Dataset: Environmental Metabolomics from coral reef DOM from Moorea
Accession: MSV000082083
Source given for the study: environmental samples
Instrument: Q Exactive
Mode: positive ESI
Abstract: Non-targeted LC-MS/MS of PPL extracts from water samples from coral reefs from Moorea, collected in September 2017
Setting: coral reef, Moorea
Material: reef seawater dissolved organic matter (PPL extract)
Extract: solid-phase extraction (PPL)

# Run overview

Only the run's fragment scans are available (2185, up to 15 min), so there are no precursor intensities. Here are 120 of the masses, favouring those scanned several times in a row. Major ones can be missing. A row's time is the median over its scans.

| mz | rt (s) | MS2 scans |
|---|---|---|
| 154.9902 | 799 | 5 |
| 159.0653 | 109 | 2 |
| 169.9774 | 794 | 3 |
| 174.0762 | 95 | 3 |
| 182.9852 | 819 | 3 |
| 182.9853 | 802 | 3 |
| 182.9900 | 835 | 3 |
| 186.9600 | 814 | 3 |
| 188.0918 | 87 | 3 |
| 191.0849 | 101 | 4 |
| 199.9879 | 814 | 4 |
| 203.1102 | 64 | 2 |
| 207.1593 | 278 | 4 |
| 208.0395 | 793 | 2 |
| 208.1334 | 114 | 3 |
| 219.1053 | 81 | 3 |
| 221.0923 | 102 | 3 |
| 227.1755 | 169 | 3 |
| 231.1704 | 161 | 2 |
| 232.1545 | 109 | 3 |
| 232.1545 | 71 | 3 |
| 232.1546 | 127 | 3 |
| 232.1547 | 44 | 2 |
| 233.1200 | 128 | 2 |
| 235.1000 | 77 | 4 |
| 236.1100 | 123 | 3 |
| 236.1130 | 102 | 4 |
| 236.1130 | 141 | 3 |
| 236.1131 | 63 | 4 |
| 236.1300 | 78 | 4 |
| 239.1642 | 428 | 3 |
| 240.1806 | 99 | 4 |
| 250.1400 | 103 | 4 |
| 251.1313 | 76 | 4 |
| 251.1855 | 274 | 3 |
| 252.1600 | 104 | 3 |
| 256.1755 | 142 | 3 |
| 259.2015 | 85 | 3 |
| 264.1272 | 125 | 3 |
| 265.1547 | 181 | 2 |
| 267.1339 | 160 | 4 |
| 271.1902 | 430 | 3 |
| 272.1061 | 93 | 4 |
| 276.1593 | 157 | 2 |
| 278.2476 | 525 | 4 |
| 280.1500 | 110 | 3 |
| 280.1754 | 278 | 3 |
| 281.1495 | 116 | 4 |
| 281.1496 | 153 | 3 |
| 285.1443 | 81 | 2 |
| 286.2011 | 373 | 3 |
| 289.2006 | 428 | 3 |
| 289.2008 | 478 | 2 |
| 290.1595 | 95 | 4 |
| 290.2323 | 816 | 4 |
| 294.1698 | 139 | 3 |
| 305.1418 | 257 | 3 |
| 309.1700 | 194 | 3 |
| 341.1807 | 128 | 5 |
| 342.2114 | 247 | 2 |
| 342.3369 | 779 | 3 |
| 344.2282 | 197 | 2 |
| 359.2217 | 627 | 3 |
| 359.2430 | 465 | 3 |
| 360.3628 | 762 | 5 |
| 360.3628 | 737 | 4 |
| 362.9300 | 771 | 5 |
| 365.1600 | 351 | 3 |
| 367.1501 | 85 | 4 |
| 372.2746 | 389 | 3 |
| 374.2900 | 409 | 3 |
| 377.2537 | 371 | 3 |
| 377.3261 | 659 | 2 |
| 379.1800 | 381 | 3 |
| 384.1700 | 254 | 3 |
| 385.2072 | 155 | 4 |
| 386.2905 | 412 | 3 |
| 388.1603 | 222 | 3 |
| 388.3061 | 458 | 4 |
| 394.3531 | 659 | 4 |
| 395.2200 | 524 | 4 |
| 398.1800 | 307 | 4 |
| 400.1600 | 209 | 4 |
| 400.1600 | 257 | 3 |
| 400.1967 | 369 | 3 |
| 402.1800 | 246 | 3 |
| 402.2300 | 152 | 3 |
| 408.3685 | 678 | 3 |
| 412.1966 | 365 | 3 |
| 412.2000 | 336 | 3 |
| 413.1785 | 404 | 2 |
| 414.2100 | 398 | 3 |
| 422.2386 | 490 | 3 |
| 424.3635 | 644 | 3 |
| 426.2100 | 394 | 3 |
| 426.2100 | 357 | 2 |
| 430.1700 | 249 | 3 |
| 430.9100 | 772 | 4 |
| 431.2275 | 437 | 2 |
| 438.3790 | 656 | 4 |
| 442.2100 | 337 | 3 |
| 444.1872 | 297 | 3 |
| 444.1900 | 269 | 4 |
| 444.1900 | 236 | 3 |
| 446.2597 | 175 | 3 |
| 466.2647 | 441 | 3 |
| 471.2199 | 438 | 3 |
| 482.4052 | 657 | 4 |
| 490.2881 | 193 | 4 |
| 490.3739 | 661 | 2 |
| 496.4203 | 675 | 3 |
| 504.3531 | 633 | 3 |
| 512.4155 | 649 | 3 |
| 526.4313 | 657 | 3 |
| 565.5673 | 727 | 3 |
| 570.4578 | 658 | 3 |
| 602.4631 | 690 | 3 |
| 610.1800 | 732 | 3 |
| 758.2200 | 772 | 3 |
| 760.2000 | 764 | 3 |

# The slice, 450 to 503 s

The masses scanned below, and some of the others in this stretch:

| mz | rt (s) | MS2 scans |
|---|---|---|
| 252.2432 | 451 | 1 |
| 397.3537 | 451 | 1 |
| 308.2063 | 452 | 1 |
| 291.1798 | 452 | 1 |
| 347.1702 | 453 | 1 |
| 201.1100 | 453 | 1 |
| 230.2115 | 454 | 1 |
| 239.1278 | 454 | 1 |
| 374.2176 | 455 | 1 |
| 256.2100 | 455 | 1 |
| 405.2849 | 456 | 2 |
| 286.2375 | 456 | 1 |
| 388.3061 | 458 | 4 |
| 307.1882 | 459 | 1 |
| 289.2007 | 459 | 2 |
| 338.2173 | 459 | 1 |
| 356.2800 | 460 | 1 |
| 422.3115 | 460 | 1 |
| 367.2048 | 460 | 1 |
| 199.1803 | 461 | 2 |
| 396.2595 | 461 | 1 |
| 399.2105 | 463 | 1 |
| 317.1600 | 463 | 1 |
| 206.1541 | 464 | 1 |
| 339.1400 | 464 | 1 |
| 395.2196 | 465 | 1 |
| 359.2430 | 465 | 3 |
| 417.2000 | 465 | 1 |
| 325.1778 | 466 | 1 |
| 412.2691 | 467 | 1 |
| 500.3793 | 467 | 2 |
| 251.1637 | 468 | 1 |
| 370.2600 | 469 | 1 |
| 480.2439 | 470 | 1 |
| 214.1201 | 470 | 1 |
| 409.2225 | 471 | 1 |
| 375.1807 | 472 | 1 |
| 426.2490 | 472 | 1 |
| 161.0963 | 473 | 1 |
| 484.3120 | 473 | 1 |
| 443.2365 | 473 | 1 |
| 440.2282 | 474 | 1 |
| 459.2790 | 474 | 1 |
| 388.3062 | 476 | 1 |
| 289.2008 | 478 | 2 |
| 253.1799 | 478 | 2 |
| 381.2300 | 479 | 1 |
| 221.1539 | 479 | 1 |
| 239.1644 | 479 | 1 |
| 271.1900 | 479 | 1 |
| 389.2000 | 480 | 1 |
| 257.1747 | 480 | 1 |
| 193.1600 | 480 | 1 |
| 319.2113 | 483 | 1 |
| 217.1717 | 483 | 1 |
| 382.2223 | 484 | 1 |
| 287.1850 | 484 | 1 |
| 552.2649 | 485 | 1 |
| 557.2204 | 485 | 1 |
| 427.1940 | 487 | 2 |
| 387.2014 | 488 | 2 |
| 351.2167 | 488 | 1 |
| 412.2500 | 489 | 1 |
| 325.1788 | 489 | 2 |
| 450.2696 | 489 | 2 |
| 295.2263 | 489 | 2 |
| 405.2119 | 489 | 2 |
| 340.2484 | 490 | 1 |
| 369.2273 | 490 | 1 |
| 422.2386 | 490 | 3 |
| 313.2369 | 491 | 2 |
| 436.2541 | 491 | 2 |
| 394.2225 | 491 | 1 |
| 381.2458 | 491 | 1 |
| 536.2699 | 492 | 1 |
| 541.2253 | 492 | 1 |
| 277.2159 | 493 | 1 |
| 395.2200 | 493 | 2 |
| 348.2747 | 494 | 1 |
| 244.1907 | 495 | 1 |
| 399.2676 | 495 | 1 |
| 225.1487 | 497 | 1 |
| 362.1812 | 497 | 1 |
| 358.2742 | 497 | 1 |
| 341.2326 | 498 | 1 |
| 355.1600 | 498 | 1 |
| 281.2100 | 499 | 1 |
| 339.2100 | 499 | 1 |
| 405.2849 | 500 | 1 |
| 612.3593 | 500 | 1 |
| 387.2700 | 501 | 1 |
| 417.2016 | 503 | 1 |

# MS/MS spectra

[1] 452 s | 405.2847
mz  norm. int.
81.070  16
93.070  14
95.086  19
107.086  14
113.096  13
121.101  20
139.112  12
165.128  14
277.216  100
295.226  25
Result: Tentatively the lipid MG 18:1;O3 (C21H40O7, [M+H]+). Estimated probability 0.53.

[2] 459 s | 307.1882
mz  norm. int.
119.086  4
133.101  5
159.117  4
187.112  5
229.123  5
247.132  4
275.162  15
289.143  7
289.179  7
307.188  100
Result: Mass differences fit CH4O to 275.162. Best ion formula, uncertain: C16H28NaO4+. The call may need more than this one scan. Estimated probability 0.59.

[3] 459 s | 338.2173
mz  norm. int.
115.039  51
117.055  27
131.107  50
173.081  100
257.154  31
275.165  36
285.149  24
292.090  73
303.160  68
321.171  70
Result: Likely formula C15H28O7 ([M+NH4]+, ion C15H32NO7+). A better scan would help confirm this. Estimated probability 0.83.

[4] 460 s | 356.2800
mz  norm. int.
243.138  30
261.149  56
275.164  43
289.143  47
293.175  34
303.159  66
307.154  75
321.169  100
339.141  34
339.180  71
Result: Likely formula C20H34O4 ([M+NH4]+, ion C20H38NO4+). Some main peaks are unassigned, so the spectrum may be mixed.

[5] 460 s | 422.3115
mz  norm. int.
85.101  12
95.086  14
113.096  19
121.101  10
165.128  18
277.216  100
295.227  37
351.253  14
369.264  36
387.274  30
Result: Comes out with scan 1, and together they fit one molecule, C21H40O7, as [M+H]+ there and [M+NH4]+ here. Mass differences fit H2O + NH3 to 387.274. Fragment formulas: 295.227 C18H31O3+, 277.216 C18H29O2+. Tentatively the lipid MG 18:1;O3 (C21H40O7, [M+NH4]+). Estimated probability 0.50.

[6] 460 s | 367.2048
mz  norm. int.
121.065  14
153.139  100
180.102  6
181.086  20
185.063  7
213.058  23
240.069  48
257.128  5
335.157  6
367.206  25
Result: Likely formula C19H30N2O3S ([M+H]+, ion C19H31N2O3S+). A better scan would help confirm this. Estimated probability 0.72.
Possible structures for C19H30N2O3S [M+H]+ (probability): 13% O=C(CSCCO)NCCCOc1cccc(CN2CCCCC2)c1; 5% COc1ccc(CN(C(=S)NC(C)C)C2CCCC2)c(OC)c1OC; 82% not listed

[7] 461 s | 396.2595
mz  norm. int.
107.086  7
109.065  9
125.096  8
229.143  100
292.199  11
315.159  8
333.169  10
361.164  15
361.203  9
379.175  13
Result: Fragment formulas: 125.096 C8H13O+, 109.065 C7H9O+, 107.086 C8H11+. Ion formula C18H38NO8+; adduct and structure open. Some main peaks are unassigned, so the spectrum may be mixed.

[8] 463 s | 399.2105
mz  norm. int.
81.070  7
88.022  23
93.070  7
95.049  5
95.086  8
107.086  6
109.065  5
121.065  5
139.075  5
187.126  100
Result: Fragments: 187.126 C9H19N2S+, 95.086 C7H11+, 88.022 C3H6NS+. Best ion formula, uncertain: C23H31N2O2S+. Estimated probability 0.87.
Possible structures (probability): 25% Zanoterone, C#CC1(O)CCC2C3CCC4Cc5nn(S(C)(=O)=O)cc5CC4(C)C3CCC21C as [M+H-H2O]+; 4% linarotene, CC(=NNc1ccc(S(C)(=O)=O)cc1)c1ccc2c(c1)C(C)(C)CCC2(C)C as [M+H]+; 71% not listed

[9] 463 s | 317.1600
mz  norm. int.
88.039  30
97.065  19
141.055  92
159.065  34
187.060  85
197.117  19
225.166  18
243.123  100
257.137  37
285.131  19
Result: Assigned ions: 243.123 C12H19O5+, 187.060 C8H11O5+, 159.065 C7H11O4+, 141.055 C7H9O3+. Likely formula C15H24O7 ([M+H]+, ion C15H25O7+). Estimated probability 0.88.

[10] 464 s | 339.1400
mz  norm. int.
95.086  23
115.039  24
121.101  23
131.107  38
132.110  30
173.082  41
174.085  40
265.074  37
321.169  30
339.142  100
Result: Likely formula C15H24O7 ([M+Na]+, ion C15H24NaO7+). Another ion of the same compound would help confirm this. Estimated probability 0.79.

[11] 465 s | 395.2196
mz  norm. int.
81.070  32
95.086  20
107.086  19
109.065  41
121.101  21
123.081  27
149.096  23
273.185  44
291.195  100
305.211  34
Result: Small ions: 149.096 C10H13O+, 123.081 C8H11O+, 121.101 C9H13+, 109.065 C7H9O+, 81.070 C6H9+. Candidate ion formulas, none certain: C23H32NaO4+, score 0.10. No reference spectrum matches.

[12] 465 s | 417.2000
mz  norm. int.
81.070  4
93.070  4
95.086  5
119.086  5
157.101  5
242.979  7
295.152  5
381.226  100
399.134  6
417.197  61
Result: Small ions: 119.086 C9H11+, 95.086 C7H11+. No formula scored well. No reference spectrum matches.

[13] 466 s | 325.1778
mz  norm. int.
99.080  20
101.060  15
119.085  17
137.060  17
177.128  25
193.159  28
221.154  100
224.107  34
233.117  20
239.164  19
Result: Small ions: 119.085 C9H11+, 101.060 C5H9O2+, 99.080 C6H11O+. No formula scored well. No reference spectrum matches.

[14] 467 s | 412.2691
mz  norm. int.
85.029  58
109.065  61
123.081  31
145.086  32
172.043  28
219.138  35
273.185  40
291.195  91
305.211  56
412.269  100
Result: Assigned ions: 305.211 C19H29O3+, 291.195 C18H27O3+, 219.138 C14H19O2+, 145.086 C7H13O3+, 109.065 C7H9O+, 85.029 C4H5O2+. Best ion formula, uncertain: C22H38NO6+. Estimated probability 0.56.

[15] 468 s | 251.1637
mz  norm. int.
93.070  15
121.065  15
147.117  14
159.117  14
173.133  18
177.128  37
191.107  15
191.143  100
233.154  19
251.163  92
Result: Level 3: related to the [M+H-H2O]+ ion of Walleminone, C=C1CC(O)C(O)C(C)C(=O)CC2C1CC2(C)C, with +O (+15.9949 Da). Ion formula C15H23O3+. The formula is firmer than the structure.

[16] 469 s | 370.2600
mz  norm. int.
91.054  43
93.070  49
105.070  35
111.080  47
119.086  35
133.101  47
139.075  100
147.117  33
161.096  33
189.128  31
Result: Fragments: 139.075 C8H11O2+, 133.101 C10H13+, 111.080 C7H11O+, 105.070 C8H9+, 93.070 C7H9+, 91.054 C7H7+. Likely formula C20H32O5 ([M+NH4]+, ion C20H36NO5+). Estimated probability 0.90.

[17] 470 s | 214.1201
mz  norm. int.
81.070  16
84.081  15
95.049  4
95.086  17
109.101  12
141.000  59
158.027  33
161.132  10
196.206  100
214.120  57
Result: Ion formula C12H17NNaO+; adduct and structure open. Another ion of the same compound would help confirm this.

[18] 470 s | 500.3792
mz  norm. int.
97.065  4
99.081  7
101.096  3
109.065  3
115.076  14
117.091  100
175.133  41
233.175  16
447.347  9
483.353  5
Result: Fragments: 233.175 C12H25O4+, 175.133 C9H19O3+, 117.091 C6H13O2+. Likely PPG (8), CC(O)COC(C)COC(C)COC(C)COC(C)COC(C)COC(C)COC(C)CO (C24H50O9, [M+NH4]+). Estimated probability 0.76. Class: Organooxygen compounds.
Possible structures for C24H50O9 [M+NH4]+ (probability): 76% PPG (8), CC(O)COC(C)COC(C)COC(C)COC(C)COC(C)COC(C)COC(C)CO; 5% OCCCOCCCOCCCOCCCOCCCOCCCOCCCOCCCO; 4% CC(O)COC(C)COC(C)COC(C)COCC(C)OCC(C)OCC(C)OCC(C)O; 15% not listed

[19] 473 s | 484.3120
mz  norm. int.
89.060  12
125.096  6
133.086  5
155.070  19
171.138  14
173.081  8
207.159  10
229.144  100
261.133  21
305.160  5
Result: Fragments: 261.133 C12H21O6+, 229.144 C12H21O4+, 155.070 C8H11O3+. Likely formula C22H42O10 ([M+NH4]+, ion C22H46NO10+). Estimated probability 0.98.

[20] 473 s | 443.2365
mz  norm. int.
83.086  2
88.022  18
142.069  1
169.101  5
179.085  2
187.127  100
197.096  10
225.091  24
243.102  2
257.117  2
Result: Assigned ions: 225.091 C15H13O2+, 187.127 C9H19N2S+, 169.101 C13H13+, 88.022 C3H6NS+. Best ion formula, uncertain: C25H35N2O3S+. Estimated probability 0.59.
Possible structures for C25H34N2O3S [M+H]+ (probability): 30% CCSC1=NC2(C(=O)N1CC)c1cc(OCC3CC3)ccc1CC21CCC(OC)CC1; 70% not listed

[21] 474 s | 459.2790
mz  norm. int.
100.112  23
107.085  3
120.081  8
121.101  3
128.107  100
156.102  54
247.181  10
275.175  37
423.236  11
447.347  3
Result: Small ions: 156.102 C8H14NO2+, 128.107 C7H14NO+, 120.081 C8H10N+, 100.112 C6H14N+. Candidate ion formulas, none certain: C25H39N4O2S+, score 0.34. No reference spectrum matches.

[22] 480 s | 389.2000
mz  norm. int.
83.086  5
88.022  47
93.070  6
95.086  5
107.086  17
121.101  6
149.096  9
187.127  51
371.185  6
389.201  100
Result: Small ions: 149.096 C10H13O+, 121.101 C9H13+, 107.086 C8H11+, 95.086 C7H11+, 93.070 C7H9+. Candidate ion formulas, none certain: C20H29N4O2S+, score 0.11. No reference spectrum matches.

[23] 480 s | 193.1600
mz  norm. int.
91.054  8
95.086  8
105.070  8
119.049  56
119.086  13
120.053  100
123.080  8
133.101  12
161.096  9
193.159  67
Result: Small ions: 133.101 C10H13+, 119.086 C9H11+, 105.070 C8H9+, 95.086 C7H11+, 91.054 C7H7+. No formula scored well. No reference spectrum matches.

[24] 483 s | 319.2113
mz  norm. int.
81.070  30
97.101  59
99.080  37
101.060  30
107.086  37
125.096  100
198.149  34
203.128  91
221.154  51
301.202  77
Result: Assigned product ions: 221.154 C14H21O2+, 203.128 C10H19O4+, 125.096 C8H13O+, 107.086 C8H11+, 99.080 C6H11O+, 97.101 C7H13+. Likely formula C16H30O6 ([M+H]+, ion C16H31O6+). Estimated probability 0.98. Class: Fatty Acyls.

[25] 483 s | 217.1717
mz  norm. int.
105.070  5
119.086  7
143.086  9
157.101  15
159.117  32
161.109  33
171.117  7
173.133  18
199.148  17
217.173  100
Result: Mass differences fit C4H8 to 161.109. Small ions: 173.133 C13H17+, 159.117 C12H15+, 157.101 C12H13+, 143.086 C11H11+, 119.086 C9H11+. No formula scored well. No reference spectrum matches.

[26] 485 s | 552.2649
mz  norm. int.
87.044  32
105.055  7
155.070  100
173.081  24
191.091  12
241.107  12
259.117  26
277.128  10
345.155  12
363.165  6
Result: Assigned ions: 259.117 C12H19O6+, 241.107 C12H17O5+, 191.091 C8H15O5+, 173.081 C8H13O4+, 155.070 C8H11O3+, 87.044 C4H7O2+. Likely CC(O)CC(=O)OC(C)CC(=O)OC(C)CC(=O)OC(C)CC(=O)OC(C)CC(=O)OC(C)CC(=O)O (C24H38O13, [M+NH4]+). Estimated probability 0.76. Class: Carboxylic acids and derivatives.
Possible structures for C24H38O13 [M+NH4]+ (probability): 76% CC(O)CC(=O)OC(C)CC(=O)OC(C)CC(=O)OC(C)CC(=O)OC(C)CC(=O)OC(C)CC(=O)O; 24% not listed

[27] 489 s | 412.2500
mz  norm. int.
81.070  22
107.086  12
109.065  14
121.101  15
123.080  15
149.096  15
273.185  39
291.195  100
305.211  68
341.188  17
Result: Small ions: 149.096 C10H13O+, 123.080 C8H11O+, 121.101 C9H13+, 109.065 C7H9O+, 81.070 C6H9+. Candidate ion formulas, none certain: C25H34NO4+, score 0.22. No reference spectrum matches.

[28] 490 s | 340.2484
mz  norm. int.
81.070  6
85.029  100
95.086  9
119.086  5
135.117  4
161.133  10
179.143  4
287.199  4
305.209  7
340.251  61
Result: Peaks explained: 161.133 C12H17+, 95.086 C7H11+, 85.029 C4H5O2+. acylcarnitine; CAR 12:2; C19H33NO4; [M+H]+.

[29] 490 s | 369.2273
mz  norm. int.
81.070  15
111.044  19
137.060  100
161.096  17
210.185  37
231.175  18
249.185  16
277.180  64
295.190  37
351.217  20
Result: Mass differences fit H2O to 351.217. Assigned ions: 351.217 C20H31O5+, 295.190 C17H27O4+, 277.180 C17H25O3+, 137.060 C8H9O2+. Likely formula C20H32O6 ([M+H]+, ion C20H33O6+). Estimated probability 0.80.

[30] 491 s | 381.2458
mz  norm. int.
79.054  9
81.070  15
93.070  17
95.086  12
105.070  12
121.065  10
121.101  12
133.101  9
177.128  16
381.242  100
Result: Small ions: 121.101 C9H13+, 105.070 C8H9+, 95.086 C7H11+, 93.070 C7H9+, 81.070 C6H9+. Candidate ion formulas, none certain: C22H37O3S+, score 0.54. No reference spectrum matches.

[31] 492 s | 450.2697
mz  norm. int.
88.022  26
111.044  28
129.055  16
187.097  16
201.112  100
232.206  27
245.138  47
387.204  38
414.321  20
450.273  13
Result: Best ion formula, uncertain: C21H40NO9+. Estimated probability 0.68.

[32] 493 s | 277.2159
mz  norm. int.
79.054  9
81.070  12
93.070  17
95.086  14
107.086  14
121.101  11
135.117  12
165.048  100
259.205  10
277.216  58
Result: Ion formula C18H29O2+; adduct and structure open. A better scan would help confirm this.

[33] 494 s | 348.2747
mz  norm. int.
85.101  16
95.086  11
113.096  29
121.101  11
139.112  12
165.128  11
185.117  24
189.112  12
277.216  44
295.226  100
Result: Assigned product ions: 295.226 C18H31O3+, 277.216 C18H29O2+, 185.117 C10H17O3+, 139.112 C9H15O+, 113.096 C7H13O+, 85.101 C6H13+. Tentatively the lipid FA 18:1;O3 (C18H34O5, [M+NH4]+). Estimated probability 0.58.

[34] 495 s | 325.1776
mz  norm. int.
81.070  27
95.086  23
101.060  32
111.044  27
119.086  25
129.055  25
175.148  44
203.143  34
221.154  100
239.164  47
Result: Best ion formula, uncertain: C14H30O6P+. Another ion of the same compound would help confirm this. Estimated probability 0.65.

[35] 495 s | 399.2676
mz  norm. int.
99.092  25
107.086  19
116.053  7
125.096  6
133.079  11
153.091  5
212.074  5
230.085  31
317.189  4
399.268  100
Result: Candidate ion formulas, none certain: C21H39N2O3S+, score 0.59. If right, neutral C21H38N2O3S, [M+H]+. If C21H39N2O3S+: fragments: 230.085 C10H16NO3S+, 107.086 C8H11+, 99.092 C5H11N2+. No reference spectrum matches.

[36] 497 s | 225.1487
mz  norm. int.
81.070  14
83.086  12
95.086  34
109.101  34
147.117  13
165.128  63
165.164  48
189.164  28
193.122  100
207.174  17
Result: Mass differences fit CH4O to 193.122, C2H4O2 to 165.128. Peaks explained: 193.122 C12H17O2+, 165.128 C11H17O+, 147.117 C11H15+, 109.101 C8H13+, 95.086 C7H11+, 81.070 C6H9+. Likely formula C13H20O3 ([M+H]+, ion C13H21O3+). Estimated probability 0.90.

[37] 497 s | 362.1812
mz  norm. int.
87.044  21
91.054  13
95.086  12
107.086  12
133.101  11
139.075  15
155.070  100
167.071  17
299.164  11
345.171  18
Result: Likely formula C16H24O8 ([M+NH4]+, ion C16H28NO8+). A better scan would help confirm this. Estimated probability 0.87.
Possible structures for C16H24O8 [M+NH4]+ (probability): 43% CC1CC(=O)OC(C)CC(=O)OC(C)CC(=O)OC(C)CC(=O)O1; 57% not listed

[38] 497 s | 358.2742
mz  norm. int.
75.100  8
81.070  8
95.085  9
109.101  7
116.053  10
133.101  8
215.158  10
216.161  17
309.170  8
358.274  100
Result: Assigned product ions: 133.101 C10H13+, 109.101 C8H13+, 95.085 C7H11+, 81.070 C6H9+. Best ion formula, uncertain: C23H36NO2+. Estimated probability 0.60.

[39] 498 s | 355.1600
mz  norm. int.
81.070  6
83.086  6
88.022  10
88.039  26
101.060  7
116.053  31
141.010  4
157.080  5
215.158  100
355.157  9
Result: Small ions: 101.060 C5H9O2+, 88.039 C3H6NO2+, 83.086 C6H11+, 81.070 C6H9+. No formula scored well. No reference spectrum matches.

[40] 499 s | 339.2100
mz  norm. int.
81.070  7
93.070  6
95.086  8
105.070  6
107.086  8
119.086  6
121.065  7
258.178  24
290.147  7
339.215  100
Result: Small ions: 121.065 C8H9O+, 107.086 C8H11+, 95.086 C7H11+, 93.070 C7H9+, 81.070 C6H9+. No formula scored well. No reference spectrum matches.

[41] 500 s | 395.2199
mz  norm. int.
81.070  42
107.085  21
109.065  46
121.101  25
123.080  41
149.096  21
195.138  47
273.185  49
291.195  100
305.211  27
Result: Small ions: 123.080 C8H11O+, 121.101 C9H13+, 109.065 C7H9O+, 107.085 C8H11+, 81.070 C6H9+. No formula scored well. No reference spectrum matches.

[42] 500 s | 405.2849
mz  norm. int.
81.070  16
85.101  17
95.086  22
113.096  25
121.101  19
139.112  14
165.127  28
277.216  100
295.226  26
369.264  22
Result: Mass differences fit 2 H2O to 369.264. Assigned product ions: 295.226 C18H31O3+, 277.216 C18H29O2+, 165.127 C11H17O+. Tentatively the lipid MG 18:1;O3 (C21H40O7, [M+H]+). Estimated probability 0.54.

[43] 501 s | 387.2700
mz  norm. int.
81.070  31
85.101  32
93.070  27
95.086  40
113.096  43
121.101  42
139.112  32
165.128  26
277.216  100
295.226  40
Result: Small ions: 139.112 C9H15O+, 121.101 C9H13+, 113.096 C7H13O+, 95.086 C7H11+, 85.101 C6H13+. No formula scored well. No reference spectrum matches.

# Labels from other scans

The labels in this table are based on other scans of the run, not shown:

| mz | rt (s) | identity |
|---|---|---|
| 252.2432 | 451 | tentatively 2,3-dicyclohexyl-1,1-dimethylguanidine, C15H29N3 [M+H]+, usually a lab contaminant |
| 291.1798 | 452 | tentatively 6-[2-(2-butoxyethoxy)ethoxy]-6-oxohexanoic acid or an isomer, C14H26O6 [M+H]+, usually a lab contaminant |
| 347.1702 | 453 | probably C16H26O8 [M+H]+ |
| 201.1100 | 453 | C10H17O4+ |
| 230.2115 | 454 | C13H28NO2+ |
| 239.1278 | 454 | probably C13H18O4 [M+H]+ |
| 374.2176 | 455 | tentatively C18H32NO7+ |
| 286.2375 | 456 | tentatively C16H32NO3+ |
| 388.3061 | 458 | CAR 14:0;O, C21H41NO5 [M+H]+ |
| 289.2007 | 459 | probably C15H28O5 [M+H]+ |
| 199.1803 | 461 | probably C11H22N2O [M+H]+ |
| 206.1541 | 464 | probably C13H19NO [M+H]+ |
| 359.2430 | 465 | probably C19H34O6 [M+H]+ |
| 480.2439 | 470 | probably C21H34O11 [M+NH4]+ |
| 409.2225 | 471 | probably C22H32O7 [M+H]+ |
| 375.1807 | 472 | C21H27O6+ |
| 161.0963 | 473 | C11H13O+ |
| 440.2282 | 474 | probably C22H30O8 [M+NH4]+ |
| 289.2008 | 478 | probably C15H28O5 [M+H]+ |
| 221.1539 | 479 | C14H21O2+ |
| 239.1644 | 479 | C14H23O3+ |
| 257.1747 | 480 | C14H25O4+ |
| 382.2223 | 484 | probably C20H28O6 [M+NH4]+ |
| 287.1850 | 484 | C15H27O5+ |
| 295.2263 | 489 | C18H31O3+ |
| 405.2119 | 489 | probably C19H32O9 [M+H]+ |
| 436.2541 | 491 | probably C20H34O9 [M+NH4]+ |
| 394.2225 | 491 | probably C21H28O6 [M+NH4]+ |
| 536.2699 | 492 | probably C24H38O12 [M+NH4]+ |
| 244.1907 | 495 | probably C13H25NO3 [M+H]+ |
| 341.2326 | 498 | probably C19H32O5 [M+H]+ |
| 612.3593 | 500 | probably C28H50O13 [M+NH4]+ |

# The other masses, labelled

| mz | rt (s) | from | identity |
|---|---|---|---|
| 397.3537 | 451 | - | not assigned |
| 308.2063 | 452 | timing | probably [M+NH4]+ of the molecule that gives 291.1798 (C14H26O6), usually a lab contaminant |
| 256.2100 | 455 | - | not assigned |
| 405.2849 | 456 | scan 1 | tentatively MG 18:1;O3, C21H40O7 [M+H]+ |
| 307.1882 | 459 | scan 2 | tentatively C16H28NaO4+ |
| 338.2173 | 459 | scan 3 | probably C15H28O7 [M+NH4]+ |
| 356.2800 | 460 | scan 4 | probably C20H34O4 [M+NH4]+ (the spectrum may be mixed) |
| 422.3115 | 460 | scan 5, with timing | probably [M+NH4]+ of the molecule that gives 405.2849 (tentatively MG 18:1;O3) |
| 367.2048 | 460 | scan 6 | probably C19H30N2O3S [M+H]+ |
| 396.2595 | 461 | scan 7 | probably C18H38NO8+ (the spectrum may be mixed) |
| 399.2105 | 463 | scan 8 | tentatively C23H31N2O2S+ |
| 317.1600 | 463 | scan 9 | probably C15H24O7 [M+H]+ |
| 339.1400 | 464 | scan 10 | probably C15H24O7 [M+Na]+ |
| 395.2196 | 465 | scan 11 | not assigned |
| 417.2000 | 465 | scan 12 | not assigned |
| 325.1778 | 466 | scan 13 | not assigned |
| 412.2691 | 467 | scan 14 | tentatively C22H38NO6+ |
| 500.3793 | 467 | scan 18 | likely PPG (8), C24H50O9 [M+NH4]+, usually a lab contaminant |
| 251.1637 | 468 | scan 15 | C15H23O3+ |
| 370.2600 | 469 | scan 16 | probably C20H32O5 [M+NH4]+ |
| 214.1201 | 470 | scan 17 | probably C12H17NNaO+ |
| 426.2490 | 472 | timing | probably [M+NH4]+ of the molecule that gives 409.2225 (C22H32O7) |
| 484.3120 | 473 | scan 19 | probably C22H42O10 [M+NH4]+ |
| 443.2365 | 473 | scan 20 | tentatively C25H35N2O3S+ |
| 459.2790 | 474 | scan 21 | not assigned |
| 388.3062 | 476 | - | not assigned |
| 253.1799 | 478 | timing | probably [M+H-2H2O]+ of the molecule that gives 289.2008 (C15H28O5) |
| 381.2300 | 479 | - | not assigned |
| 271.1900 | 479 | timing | probably [M+H-H2O]+ of the molecule that gives 289.2008 (C15H28O5) |
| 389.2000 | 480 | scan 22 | not assigned |
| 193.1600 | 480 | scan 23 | not assigned |
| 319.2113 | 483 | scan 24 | probably C16H30O6 [M+H]+ |
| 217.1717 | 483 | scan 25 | not assigned |
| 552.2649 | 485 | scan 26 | likely CC(O)CC(=O)OC(C)CC(=O)OC(C)CC(=O)OC(C)CC(=O)OC(C)CC(=O)OC(C)CC(=O)O, C24H38O13 [M+NH4]+, usually a lab contaminant |
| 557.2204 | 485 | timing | probably [M+Na]+ of the molecule that gives 552.2649 (C24H38O13), usually a lab contaminant |
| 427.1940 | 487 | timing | probably [M+Na]+ of the molecule that gives 405.2119 (C19H32O9) |
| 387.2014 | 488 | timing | probably [M+H-H2O]+ of the molecule that gives 405.2119 (C19H32O9) |
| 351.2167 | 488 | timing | probably [M+H-H2O]+ of the molecule that gives 369.2273 (C20H32O6) |
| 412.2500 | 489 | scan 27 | not assigned |
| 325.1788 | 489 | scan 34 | tentatively C14H30O6P+ |
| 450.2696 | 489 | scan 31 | tentatively C21H40NO9+ |
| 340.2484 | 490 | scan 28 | CAR 12:2, C19H33NO4 [M+H]+ |
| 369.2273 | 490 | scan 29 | probably C20H32O6 [M+H]+ |
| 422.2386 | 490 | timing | probably [M+NH4]+ of the molecule that gives 405.2119 (C19H32O9) |
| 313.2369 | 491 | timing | probably [M+H-H2O]+ of the molecule that gives 348.2747 (tentatively FA 18:1;O3) |
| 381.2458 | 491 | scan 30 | not assigned |
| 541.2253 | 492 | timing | probably [M+Na]+ of the molecule that gives 536.2699 (C24H38O12) |
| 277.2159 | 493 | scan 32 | probably C18H29O2+ |
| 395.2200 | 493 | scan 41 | not assigned |
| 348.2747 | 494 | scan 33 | tentatively FA 18:1;O3, C18H34O5 [M+NH4]+ |
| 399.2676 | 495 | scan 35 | not assigned |
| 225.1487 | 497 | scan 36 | probably C13H20O3 [M+H]+ |
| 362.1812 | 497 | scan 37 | probably C16H24O8 [M+NH4]+ |
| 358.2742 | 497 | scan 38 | tentatively C23H36NO2+ |
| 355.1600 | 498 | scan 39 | not assigned |
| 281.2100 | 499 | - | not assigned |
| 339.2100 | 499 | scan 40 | not assigned |
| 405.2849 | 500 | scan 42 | tentatively MG 18:1;O3, C21H40O7 [M+H]+ |
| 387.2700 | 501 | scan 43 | not assigned |
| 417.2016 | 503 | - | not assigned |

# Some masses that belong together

- At 452 s, 2 masses probably come from one molecule, tentatively 6-[2-(2-butoxyethoxy)ethoxy]-6-oxohexanoic acid or an isomer (C14H26O6), usually a lab contaminant: 291.1798 [M+H]+ and 308.2063 [M+NH4]+.
- At 456 s, 2 masses probably come from one molecule, tentatively MG 18:1;O3 (C21H40O7): 405.2849 [M+H]+ and 422.3115 [M+NH4]+.
- At 471 s, 2 masses probably come from one molecule, C22H32O7: 409.2225 [M+H]+ and 426.2490 [M+NH4]+.
- At 478 s, 3 masses probably come from one molecule, C15H28O5: 289.2008 [M+H]+, 271.1900 [M+H-H2O]+ and 253.1799 [M+H-2H2O]+.
- At 485 s, 2 masses probably come from one molecule, likely CC(O)CC(=O)OC(C)CC(=O)OC(C)CC(=O)OC(C)CC(=O)OC(C)CC(=O)OC(C)CC(=O)O (C24H38O13), usually a lab contaminant: 552.2649 [M+NH4]+ and 557.2204 [M+Na]+.
- At 489 s, 4 masses probably come from one molecule, C19H32O9: 405.2119 [M+H]+, 427.1940 [M+Na]+, 422.2386 [M+NH4]+ and 387.2014 [M+H-H2O]+.
- At 490 s, 2 masses probably come from one molecule, C20H32O6: 369.2273 [M+H]+ and 351.2167 [M+H-H2O]+.
- At 492 s, 2 masses probably come from one molecule, C24H38O12: 536.2699 [M+NH4]+ and 541.2253 [M+Na]+.
- At 494 s, 2 masses probably come from one molecule, tentatively FA 18:1;O3 (C18H34O5): 348.2747 [M+NH4]+ and 313.2369 [M+H-H2O]+.